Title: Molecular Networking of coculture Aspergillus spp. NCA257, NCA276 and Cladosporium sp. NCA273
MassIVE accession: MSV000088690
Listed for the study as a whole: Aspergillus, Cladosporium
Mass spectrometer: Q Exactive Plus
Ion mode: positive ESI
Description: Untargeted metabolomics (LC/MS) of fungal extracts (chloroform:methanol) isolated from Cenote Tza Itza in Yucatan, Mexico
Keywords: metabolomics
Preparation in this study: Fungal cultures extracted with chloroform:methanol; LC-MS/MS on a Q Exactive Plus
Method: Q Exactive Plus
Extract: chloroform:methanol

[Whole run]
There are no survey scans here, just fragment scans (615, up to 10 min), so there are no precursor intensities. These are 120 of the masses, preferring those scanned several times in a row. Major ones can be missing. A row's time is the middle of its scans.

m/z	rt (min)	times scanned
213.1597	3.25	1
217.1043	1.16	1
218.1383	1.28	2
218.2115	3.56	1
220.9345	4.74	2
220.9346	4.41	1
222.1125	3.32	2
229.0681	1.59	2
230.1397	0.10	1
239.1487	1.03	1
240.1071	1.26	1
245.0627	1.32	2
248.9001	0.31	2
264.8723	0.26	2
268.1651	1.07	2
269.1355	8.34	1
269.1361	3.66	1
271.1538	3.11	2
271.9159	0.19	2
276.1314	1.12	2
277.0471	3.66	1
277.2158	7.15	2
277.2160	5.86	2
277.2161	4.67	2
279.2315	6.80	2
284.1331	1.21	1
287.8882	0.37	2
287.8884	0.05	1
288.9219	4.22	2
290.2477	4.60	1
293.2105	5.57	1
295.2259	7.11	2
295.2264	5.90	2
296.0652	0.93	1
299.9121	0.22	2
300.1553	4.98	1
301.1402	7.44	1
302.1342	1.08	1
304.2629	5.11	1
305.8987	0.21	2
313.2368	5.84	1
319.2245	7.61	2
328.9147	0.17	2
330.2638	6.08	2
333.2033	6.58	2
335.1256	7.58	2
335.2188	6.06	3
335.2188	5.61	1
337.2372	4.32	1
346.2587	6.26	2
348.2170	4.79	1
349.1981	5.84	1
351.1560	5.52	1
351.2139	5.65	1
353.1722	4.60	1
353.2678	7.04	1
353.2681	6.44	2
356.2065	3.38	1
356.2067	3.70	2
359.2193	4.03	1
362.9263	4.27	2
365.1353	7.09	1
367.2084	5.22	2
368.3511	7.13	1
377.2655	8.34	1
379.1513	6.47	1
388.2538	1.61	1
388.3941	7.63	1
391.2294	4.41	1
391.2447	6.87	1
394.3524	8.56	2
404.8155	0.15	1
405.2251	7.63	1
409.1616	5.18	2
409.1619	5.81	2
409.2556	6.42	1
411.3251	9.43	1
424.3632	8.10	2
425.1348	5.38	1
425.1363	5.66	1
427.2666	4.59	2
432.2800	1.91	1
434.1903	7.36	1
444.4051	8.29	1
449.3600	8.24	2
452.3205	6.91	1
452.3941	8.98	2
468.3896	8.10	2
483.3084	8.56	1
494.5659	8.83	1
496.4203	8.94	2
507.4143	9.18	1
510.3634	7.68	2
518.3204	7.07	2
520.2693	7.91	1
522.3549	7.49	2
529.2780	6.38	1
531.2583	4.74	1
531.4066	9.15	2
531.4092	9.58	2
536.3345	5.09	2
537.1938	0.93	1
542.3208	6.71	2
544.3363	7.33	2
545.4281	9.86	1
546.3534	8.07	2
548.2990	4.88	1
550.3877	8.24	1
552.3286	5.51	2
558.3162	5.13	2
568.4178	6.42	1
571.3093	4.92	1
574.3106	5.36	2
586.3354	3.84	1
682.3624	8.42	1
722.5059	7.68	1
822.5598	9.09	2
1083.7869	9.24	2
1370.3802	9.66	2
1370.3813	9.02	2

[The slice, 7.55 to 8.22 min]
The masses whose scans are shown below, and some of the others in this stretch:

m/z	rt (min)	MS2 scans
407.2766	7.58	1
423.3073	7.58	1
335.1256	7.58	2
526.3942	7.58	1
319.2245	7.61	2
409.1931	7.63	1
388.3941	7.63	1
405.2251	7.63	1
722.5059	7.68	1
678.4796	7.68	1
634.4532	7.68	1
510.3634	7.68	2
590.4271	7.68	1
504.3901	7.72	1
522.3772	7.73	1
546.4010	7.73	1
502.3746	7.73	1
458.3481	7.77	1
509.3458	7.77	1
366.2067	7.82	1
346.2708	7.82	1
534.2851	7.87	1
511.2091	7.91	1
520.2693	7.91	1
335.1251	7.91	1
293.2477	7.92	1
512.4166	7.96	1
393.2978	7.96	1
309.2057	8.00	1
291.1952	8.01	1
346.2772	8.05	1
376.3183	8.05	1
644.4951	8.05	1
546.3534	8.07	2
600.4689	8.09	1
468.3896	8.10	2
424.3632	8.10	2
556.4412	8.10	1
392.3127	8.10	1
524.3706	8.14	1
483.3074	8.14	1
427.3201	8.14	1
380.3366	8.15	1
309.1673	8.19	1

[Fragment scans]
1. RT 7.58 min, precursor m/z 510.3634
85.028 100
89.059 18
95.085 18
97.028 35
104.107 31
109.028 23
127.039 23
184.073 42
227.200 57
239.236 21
Small ions: 104.107 C5H14NO+, 97.028 C5H5O2+, 95.085 C7H11+, 89.059 C4H9O2+, 85.028 C4H5O2+. Ranked ion formulas (unconfirmed): C29H52NO4S+, score 0.12. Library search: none.

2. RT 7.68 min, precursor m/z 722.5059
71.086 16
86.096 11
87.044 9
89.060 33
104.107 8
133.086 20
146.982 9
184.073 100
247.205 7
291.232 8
Small ions: 133.086 C6H13O3+, 104.107 C5H14NO+, 89.060 C4H9O2+, 87.044 C4H7O2+, 86.096 C5H12N+, 71.086 C5H11+. No formula scored well. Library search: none.

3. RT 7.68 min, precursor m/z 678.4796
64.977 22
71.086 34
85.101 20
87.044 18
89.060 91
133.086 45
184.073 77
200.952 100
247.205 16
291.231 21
Small ions: 133.086 C6H13O3+, 89.060 C4H9O2+, 87.044 C4H7O2+, 85.101 C6H13+, 71.086 C5H11+. No formula scored well. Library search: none.

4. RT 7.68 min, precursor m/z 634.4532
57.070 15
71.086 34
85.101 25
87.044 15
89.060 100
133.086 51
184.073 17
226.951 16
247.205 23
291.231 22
Level 2: Nonoxynol-9 | C33H60O10 | [M+NH4]+ | O(CCOCCOCCOCCOCCOCCOCCOCCOCCO)c1ccc(CCCCCCCCC)cc1.
Assigned peaks:
291.231 = C19H31O2+ from *CCOCCOc1ccc(CCCCCCCCC)cc1
247.205 = C17H27O+ from *CCOc1ccc(CCCCCCCCC)cc1
133.086 = C6H13O3+ from *CCOCCOCCO
89.060 = C4H9O2+ from *CCOCCO
87.044 = C4H7O2+
85.101 = C6H13+ from *CCCCCC
71.086 = C5H11+ from *CCCCC
57.070 = C4H9+ from *CCCC

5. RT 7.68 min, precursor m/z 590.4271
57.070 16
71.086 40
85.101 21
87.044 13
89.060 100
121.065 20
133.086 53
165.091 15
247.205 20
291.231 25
Ion C31H60NO9+, likely [M+NH4]+ of C31H56O9; structure open. Estimated probability 0.97. Likely class: Phenol ethers.
Assigned peaks:
291.231 = C19H31O2+
247.205 = C17H27O+
165.091 = C10H13O2+
121.065 = C8H9O+
87.044 = C4H7O2+
85.101 = C6H13+
71.086 = C5H11+
57.070 = C4H9+
Chance of each structure for C31H56O9 [M+NH4]+:
CCCCCCCCCc1ccc(OCCOCCOCCOCCOCCOCCOCCOCCO)cc1 0.42
CCCCCCC(C)(C)c1ccc(OCCOCCOCCOCCOCCOCCOCCOCCO)cc1 0.07
CCC(C)CCC(CC)c1ccc(OCCOCCOCCOCCOCCOCCOCCOCCO)cc1 0.03
not listed 0.48

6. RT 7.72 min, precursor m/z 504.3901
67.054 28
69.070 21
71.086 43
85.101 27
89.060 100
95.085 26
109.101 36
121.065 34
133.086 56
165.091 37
Ranked ion formulas (unconfirmed): C27H54NO7+, score 0.68. Under C27H54NO7+: fragments: 165.091 C10H13O2+, 121.065 C8H9O+, 109.101 C8H13+, 95.085 C7H11+, 85.101 C6H13+, 71.086 C5H11+, 69.070 C5H9+, 67.054 C5H7+. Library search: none.

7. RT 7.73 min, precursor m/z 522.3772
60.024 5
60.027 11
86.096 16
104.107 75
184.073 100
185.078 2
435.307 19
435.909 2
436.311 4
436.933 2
Small ions: 104.107 C5H14NO+, 86.096 C5H12N+. No formula scored well. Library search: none.

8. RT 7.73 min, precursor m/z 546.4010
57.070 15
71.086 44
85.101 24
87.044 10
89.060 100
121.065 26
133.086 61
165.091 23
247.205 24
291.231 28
Ion C29H56NO8+, likely [M+NH4]+ of C29H52O8; structure open. Estimated probability 0.98.
Assigned peaks:
291.231 = C19H31O2+
247.205 = C17H27O+
165.091 = C10H13O2+
121.065 = C8H9O+
87.044 = C4H7O2+
85.101 = C6H13+
71.086 = C5H11+
57.070 = C4H9+
Chance of each structure for C29H52O8 [M+NH4]+:
CCCCCCCCCc1ccc(OCCOCCOCCOCCOCCOCCOCCO)cc1 0.49
CCCCCCC(C)(C)c1ccc(OCCOCCOCCOCCOCCOCCOCCO)cc1 0.06
CCC(C)CCC(CC)c1ccc(OCCOCCOCCOCCOCCOCCOCCO)cc1 0.05
CC(C)CCCCCCc1ccc(OCCOCCOCCOCCOCCOCCOCCO)cc1 0.03
not listed 0.37

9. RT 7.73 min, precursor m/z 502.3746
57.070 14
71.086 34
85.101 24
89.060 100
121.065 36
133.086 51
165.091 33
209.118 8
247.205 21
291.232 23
Ion C27H52NO7+, likely [M+NH4]+ of C27H48O7; structure open. Estimated probability 0.95.
Assigned peaks:
247.205 = C17H27O+
209.118 = C12H17O3+
165.091 = C10H13O2+
121.065 = C8H9O+
85.101 = C6H13+
71.086 = C5H11+
57.070 = C4H9+
Chance of each structure for C27H48O7 [M+NH4]+:
CCCCCCC(C)(C)c1ccc(OCCOCCOCCOCCOCCOCCO)cc1 0.21
CCCCCCCCCc1ccc(OCCOCCOCCOCCOCCOCCO)cc1 0.14
not listed 0.65

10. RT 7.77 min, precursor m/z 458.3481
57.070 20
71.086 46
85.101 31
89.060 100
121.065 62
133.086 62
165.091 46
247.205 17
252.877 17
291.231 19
Ion C25H48NO6+, likely [M+NH4]+ of C25H44O6; structure open. Estimated probability 0.95.
Assigned peaks:
247.205 = C17H27O+
165.091 = C10H13O2+
121.065 = C8H9O+
85.101 = C6H13+
71.086 = C5H11+
57.070 = C4H9+
Chance of each structure for C25H44O6 [M+NH4]+:
CCCCCCC(C)(C)c1ccc(OCCOCCOCCOCCOCCO)cc1 0.28
CCCCCCCCCc1ccc(OCCOCCOCCOCCOCCO)cc1 0.14
not listed 0.58

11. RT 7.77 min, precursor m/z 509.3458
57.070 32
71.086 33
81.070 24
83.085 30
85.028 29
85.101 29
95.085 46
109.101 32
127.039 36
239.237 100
Ranked ion formulas (unconfirmed): C29H49O7+, score 0.73. If right, neutral C29H48O7, [M+H]+. Under C29H49O7+: assigned ions: 239.237 C16H31O+, 127.039 C6H7O3+, 109.101 C8H13+, 95.085 C7H11+, 85.101 C6H13+, 85.028 C4H5O2+, 83.085 C6H11+, 81.070 C6H9+, 71.086 C5H11+, 57.070 C4H9+. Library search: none.

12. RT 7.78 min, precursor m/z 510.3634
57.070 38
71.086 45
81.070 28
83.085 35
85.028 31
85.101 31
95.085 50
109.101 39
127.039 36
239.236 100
Tentatively CCCCCCCCCCCCCCCC(=O)OCC1OC(OCC(O)CO)C(O)C(O)C1O or a related isomer (C25H48O9, [M+NH4]+). Estimated probability 0.51.
Assigned peaks:
239.236 = C16H31O+
127.039 = C6H7O3+
109.101 = C8H13+
95.085 = C7H11+
85.101 = C6H13+
85.028 = C4H5O2+
83.085 = C6H11+
81.070 = C6H9+
71.086 = C5H11+
57.070 = C4H9+
Chance of each structure for C25H48O9 [M+NH4]+:
CCCCCCCCCCCCCCCC(=O)OCC1OC(OCC(O)CO)C(O)C(O)C1O 0.23
not listed 0.77

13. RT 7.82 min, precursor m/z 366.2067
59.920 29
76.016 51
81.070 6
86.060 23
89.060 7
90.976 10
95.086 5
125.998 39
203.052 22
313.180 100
Small ions: 95.086 C7H11+, 89.060 C4H9O2+, 86.060 C4H8NO+, 81.070 C6H9+. No formula scored well. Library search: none.

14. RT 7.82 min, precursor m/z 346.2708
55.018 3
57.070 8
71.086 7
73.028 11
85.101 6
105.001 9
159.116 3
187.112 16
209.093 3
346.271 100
Small ions: 85.101 C6H13+, 73.028 C3H5O2+, 71.086 C5H11+, 57.070 C4H9+, 55.018 C3H3O+. No formula scored well. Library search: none.

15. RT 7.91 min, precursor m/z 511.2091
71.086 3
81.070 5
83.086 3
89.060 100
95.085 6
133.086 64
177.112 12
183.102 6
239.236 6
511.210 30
Ranked ion formulas (unconfirmed): C25H36O9P+, score 0.51. If right, neutral C25H35O9P, [M+H]+. Under C25H36O9P+: assigned ions: 239.236 C16H31O+, 183.102 C10H15O3+, 177.112 C8H17O4+, 133.086 C6H13O3+, 95.085 C7H11+, 89.060 C4H9O2+, 81.070 C6H9+. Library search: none.

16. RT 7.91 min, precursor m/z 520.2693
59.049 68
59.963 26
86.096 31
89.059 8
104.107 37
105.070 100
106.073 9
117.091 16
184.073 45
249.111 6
Small ions: 117.091 C6H13O2+, 105.070 C8H9+, 104.107 C5H14NO+, 89.059 C4H9O2+, 86.096 C5H12N+, 59.049 C3H7O+. No formula scored well. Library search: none.

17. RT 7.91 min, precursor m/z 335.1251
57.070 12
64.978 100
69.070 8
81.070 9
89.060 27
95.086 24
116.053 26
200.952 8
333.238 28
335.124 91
Small ions: 95.086 C7H11+, 89.060 C4H9O2+, 81.070 C6H9+, 69.070 C5H9+, 57.070 C4H9+. No formula scored well. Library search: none.

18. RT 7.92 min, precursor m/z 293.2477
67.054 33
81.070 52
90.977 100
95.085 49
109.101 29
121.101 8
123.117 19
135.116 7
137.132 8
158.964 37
The ion is C19H33O2+. Estimated probability 1.00.
Assigned peaks:
137.132 = C10H17+ loss of C9H16O2
135.116 = C10H15+ loss of C9H18O2
123.117 = C9H15+ loss of C10H18O2
121.101 = C9H13+ loss of C10H20O2
109.101 = C8H13+ loss of C11H20O2
95.085 = C7H11+ loss of C12H22O2
81.070 = C6H9+
67.054 = C5H7+

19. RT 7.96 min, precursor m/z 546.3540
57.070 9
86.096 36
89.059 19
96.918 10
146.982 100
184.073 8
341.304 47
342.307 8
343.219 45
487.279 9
Ion C26H54NNaO7P+, likely [M+Na]+ of C26H54NO7P; structure open. Estimated probability 0.91.
Assigned peaks:
487.279 = C23H45NaO7P+ loss of C3H9N
341.304 = C21H41O3+
146.982 = C2H5NaO4P+
86.096 = C5H12N+
57.070 = C4H9+

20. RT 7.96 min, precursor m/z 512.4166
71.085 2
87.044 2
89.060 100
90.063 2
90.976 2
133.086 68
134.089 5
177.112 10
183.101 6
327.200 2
Ion C26H58NO8+, likely [M+NH4]+ of C26H54O8; structure open. Estimated probability 0.94. Likely class: Organooxygen compounds.
Assigned peaks:
183.101 = C10H15O3+
177.112 = C8H17O4+
133.086 = C6H13O3+
89.060 = C4H9O2+

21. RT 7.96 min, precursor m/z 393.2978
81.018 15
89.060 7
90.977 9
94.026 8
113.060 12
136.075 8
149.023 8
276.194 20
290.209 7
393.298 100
Tentative composition C22H42NaO4+. This spectrum alone may not be enough to confirm it. Estimated probability 0.66.
Assigned peaks:
393.298 = C22H42NaO4+ precursor
113.060 = C6H9O2+
Chance of each structure for C22H42O4 [M+Na]+:
Di(2-ethylhexyl) adipate, CCCCC(CC)COC(=O)CCCCC(=O)OCC(CC)CCCC 0.41
Dioctyl adipate, CCCCCCCCOC(=O)CCCCC(=O)OCCCCCCCC 0.09
not listed 0.50

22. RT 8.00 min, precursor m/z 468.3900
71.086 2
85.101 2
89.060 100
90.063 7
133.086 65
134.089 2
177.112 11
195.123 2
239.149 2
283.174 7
Ion C24H54NO7+, likely [M+NH4]+ of C24H50O7; structure open. Estimated probability 0.81.
Assigned peaks:
283.174 = C12H27O7+ loss of C12H27N
Chance of each structure for C24H50O7 [M+NH4]+:
Hexaethylene glycol monododecyl ether, CCCCCCCCCCCCOCCOCCOCCOCCOCCOCCO 0.19
CCCCCCCCCCC(C)OCCOCCOCCOCCOCCOCCO (in silico) 0.06
CCCCCCCC(CCCC)OCCOCCOCCOCCOCCOCCO 0.06
CCCCCCCCCC(CC)OCCOCCOCCOCCOCCOCCO (in silico) 0.03
not listed 0.66

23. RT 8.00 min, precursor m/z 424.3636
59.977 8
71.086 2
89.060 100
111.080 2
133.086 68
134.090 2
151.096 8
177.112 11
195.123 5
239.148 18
Likely Laureth-5, CCCCCCCCCCCCOCCOCCOCCOCCOCCO or a close isomer (C22H46O6, [M+NH4]+). Estimated probability 0.77.
Assigned peaks:
239.148 = C10H23O6+ loss of C12H27N
195.123 = C8H19O5+
151.096 = C6H15O4+
Chance of each structure for C22H46O6 [M+NH4]+:
Laureth-5, CCCCCCCCCCCCOCCOCCOCCOCCOCCO 0.48
CCCCCCCCCCC(C)OCCOCCOCCOCCOCCO 0.17
CCCCCCCCCC(CC)OCCOCCOCCOCCOCCO 0.09
CCCCCCCC(CCCC)OCCOCCOCCOCCOCCO 0.04
not listed 0.22

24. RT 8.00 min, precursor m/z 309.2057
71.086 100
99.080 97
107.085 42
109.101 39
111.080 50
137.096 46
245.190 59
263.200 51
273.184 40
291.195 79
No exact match. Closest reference: FA 18:3;O ([M+H]+ 295.2268), shifted by +13.9793 (+O -H2). That gives C18H28O4 ([M+H]+). The formula is firmer than the structure.
Assigned peaks:
291.195 = C18H27O3+ loss of H2O
137.096 = C9H13O+ loss of C9H16O3
111.080 = C7H11O+ loss of C11H18O3
109.101 = C8H13+
107.085 = C8H11+
99.080 = C6H11O+
71.086 = C5H11+

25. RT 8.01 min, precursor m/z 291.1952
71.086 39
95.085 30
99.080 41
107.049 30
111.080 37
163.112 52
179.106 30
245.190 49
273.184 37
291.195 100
Appears at about the same time as scan 24, and the two masses fit one molecule, C18H28O4, as [M+H]+ there and [M+H-H2O]+ here. That would make the ion C18H27O3+.
Assigned peaks:
291.195 = C18H27O3+ precursor
273.184 = C18H25O2+ loss of H2O
179.106 = C11H15O2+ loss of C7H12O
163.112 = C11H15O+ loss of C7H12O2
111.080 = C7H11O+ loss of C11H16O2
107.049 = C7H7O+ loss of C11H20O2
99.080 = C6H11O+ loss of C12H16O2
95.085 = C7H11+ loss of C11H16O3
71.086 = C5H11+

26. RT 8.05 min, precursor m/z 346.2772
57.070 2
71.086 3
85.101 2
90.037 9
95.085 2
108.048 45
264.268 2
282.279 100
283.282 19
Tentative composition C19H40NO2S+. Estimated probability 0.68.
Assigned peaks:
282.279 = C18H36NO+ loss of CH4OS
108.048 = C3H10NOS+
90.037 = C3H8NS+

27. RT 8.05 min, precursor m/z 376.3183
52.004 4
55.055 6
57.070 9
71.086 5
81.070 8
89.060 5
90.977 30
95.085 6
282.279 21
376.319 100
Small ions: 95.085 C7H11+, 89.060 C4H9O2+, 81.070 C6H9+, 71.086 C5H11+, 57.070 C4H9+, 55.055 C4H7+. No formula scored well. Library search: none.

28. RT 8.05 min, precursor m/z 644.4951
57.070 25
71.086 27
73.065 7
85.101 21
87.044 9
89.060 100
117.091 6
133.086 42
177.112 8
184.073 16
Tentatively CCCCCCCCCCCCOCCOCCOCCOCCOCCOCCOCCOCCOCCOCCO or a related isomer (C32H66O11, [M+NH4]+). Estimated probability 0.53.
Assigned peaks:
177.112 = C8H17O4+
133.086 = C6H13O3+
117.091 = C6H13O2+
89.060 = C4H9O2+
87.044 = C4H7O2+
85.101 = C6H13+
73.065 = C4H9O+
71.086 = C5H11+
57.070 = C4H9+

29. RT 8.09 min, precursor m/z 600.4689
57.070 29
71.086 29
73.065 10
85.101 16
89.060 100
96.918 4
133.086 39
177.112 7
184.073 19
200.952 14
Formula C30H62O10, ion [M+NH4]+. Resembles Polidocanol (CCCCCCCCCCCCOCCOCCOCCOCCOCCOCCOCCOCCOCCO) but not peak for peak; possibly an isomer. Branching and double-bond position are not determined by this spectrum.
Assigned peaks:
177.112 = C8H17O4+
133.086 = C6H13O3+
89.060 = C4H9O2+
85.101 = C6H13+
73.065 = C4H9O+
71.086 = C5H11+
57.070 = C4H9+

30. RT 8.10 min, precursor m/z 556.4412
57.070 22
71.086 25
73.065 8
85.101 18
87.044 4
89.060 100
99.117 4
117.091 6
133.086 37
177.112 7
Likely Octaethylene glycol monododecyl ether, CCCCCCCCCCCCOCCOCCOCCOCCOCCOCCOCCOCCO or a close isomer (C28H58O9, [M+NH4]+). Estimated probability 0.74.
Assigned peaks:
177.112 = C8H17O4+
133.086 = C6H13O3+
117.091 = C6H13O2+
99.117 = C7H15+
89.060 = C4H9O2+
87.044 = C4H7O2+
85.101 = C6H13+
73.065 = C4H9O+
71.086 = C5H11+
57.070 = C4H9+

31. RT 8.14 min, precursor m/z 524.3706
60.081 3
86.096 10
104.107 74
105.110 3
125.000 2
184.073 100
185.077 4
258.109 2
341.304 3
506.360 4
Elutes with scan 19, and together they fit one molecule, C26H54NO7P, as [M+Na]+ there and [M+H]+ here. lysophosphatidylcholine; LPC 18:0; C26H54NO7P; [M+H]+.
Assigned peaks:
506.360 = C26H53NO6P+ loss of H2O
184.073 = C5H15NO4P+
104.107 = C5H14NO+
86.096 = C5H12N+

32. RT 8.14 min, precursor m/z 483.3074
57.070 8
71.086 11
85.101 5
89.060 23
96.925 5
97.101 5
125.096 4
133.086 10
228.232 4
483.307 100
Small ions: 133.086 C6H13O3+, 125.096 C8H13O+, 97.101 C7H13+, 89.060 C4H9O2+, 85.101 C6H13+, 71.086 C5H11+, 57.070 C4H9+. Ranked ion formulas (unconfirmed): C25H43N2O7+, score 0.11. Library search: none.

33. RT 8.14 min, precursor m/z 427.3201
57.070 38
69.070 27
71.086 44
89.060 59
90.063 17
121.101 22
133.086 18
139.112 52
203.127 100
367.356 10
Small ions: 133.086 C6H13O3+, 121.101 C9H13+, 89.060 C4H9O2+, 71.086 C5H11+, 69.070 C5H9+, 57.070 C4H9+. No formula scored well. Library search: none.

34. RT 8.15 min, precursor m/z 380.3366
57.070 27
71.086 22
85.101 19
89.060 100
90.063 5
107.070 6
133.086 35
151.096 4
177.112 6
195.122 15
Likely 3,6,9,12-Tetraoxatetracosan-1-ol, CCCCCCCCCCCCOCCOCCOCCOCCO or a close isomer (C20H42O5, [M+NH4]+). Estimated probability 0.81.
Assigned peaks:
195.122 = C8H19O5+ loss of C12H27N
151.096 = C6H15O4+
107.070 = C4H11O3+
85.101 = C6H13+
71.086 = C5H11+
57.070 = C4H9+

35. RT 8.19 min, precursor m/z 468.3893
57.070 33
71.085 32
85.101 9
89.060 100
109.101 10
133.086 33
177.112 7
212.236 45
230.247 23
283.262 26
The ion is C24H54NO7+. Estimated probability 0.97. Likely class: Organooxygen compounds.
Assigned peaks:
230.247 = C14H32NO+
212.236 = C14H30N+
109.101 = C8H13+
85.101 = C6H13+
71.085 = C5H11+
57.070 = C4H9+

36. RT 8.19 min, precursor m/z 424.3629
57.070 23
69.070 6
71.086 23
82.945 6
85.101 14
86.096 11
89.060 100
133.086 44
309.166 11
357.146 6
Tentatively Laureth-5, CCCCCCCCCCCCOCCOCCOCCOCCOCCO or a related isomer (C22H46O6, [M+NH4]+). Estimated probability 0.70.
Assigned peaks:
85.101 = C6H13+
71.086 = C5H11+
69.070 = C5H9+
57.070 = C4H9+

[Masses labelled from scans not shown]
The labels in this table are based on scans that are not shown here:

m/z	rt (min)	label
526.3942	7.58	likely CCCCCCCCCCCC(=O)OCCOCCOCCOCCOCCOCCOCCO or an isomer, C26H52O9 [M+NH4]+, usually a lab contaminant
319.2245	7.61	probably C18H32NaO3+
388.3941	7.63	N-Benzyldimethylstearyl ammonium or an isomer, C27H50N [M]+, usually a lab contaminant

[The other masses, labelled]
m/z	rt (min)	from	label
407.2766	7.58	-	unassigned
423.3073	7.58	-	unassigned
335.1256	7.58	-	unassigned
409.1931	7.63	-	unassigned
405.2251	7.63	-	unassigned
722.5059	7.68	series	probably a PEG-type polymer or detergent, in a series with steps of C2H4O
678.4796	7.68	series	probably a PEG-type polymer or detergent, in a series with steps of C2H4O
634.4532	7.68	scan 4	putatively Nonoxynol-9, C33H60O10 [M+NH4]+, usually a lab contaminant
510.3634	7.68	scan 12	tentatively CCCCCCCCCCCCCCCC(=O)OCC1OC(OCC(O)CO)C(O)C(O)C1O or an isomer, C25H48O9 [M+NH4]+
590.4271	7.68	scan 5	probably C31H56O9 [M+NH4]+, in a PEG-type series, so probably a contaminant
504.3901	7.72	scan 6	unassigned
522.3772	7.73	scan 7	unassigned
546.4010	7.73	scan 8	probably C29H52O8 [M+NH4]+, in a PEG-type series, so probably a contaminant
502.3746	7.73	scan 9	probably C27H48O7 [M+NH4]+, in a PEG-type series, so probably a contaminant
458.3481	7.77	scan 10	probably C25H44O6 [M+NH4]+, in a PEG-type series, so probably a contaminant
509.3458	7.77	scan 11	unassigned
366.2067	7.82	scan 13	unassigned
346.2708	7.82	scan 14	unassigned
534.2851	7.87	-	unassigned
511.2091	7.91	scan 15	unassigned
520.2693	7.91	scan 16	unassigned
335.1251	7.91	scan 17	unassigned
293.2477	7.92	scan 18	C19H33O2+
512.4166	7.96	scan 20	probably C26H54O8 [M+NH4]+, in a PEG-type series, so probably a contaminant
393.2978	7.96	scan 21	tentatively C22H42NaO4+
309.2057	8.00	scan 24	probably C18H28O4 [M+H]+
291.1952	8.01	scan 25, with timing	probably [M+H-H2O]+ of the molecule that gives 309.2057 (C18H28O4)
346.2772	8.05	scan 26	tentatively C19H40NO2S+
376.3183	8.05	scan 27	unassigned
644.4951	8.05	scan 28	tentatively CCCCCCCCCCCCOCCOCCOCCOCCOCCOCCOCCOCCOCCOCCO or an isomer, C32H66O11 [M+NH4]+, usually a lab contaminant
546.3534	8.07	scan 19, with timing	probably [M+Na]+ of the molecule that gives 524.3706 (LPC 18:0)
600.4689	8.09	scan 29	tentatively Polidocanol or an isomer, C30H62O10 [M+NH4]+, usually a lab contaminant
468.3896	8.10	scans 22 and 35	probably C24H50O7 [M+NH4]+, in a PEG-type series, so probably a contaminant
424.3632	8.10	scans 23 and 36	likely Laureth-5 or an isomer, C22H46O6 [M+NH4]+, usually a lab contaminant
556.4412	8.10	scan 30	likely Octaethylene glycol monododecyl ether or an isomer, C28H58O9 [M+NH4]+, usually a lab contaminant
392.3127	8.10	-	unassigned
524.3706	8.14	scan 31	LPC 18:0, C26H54NO7P [M+H]+
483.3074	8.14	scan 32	unassigned
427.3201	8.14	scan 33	unassigned
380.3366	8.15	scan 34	likely 3,6,9,12-Tetraoxatetracosan-1-ol or an isomer, C20H42O5 [M+NH4]+, usually a lab contaminant
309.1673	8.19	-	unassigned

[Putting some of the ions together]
- At 8.00 min, 2 masses probably come from one molecule, C18H28O4: 309.2057 [M+H]+ and 291.1952 [M+H-H2O]+.
- At 8.14 min, 2 masses probably come from one molecule, LPC 18:0 (C26H54NO7P): 524.3706 [M+H]+ and 546.3534 [M+Na]+.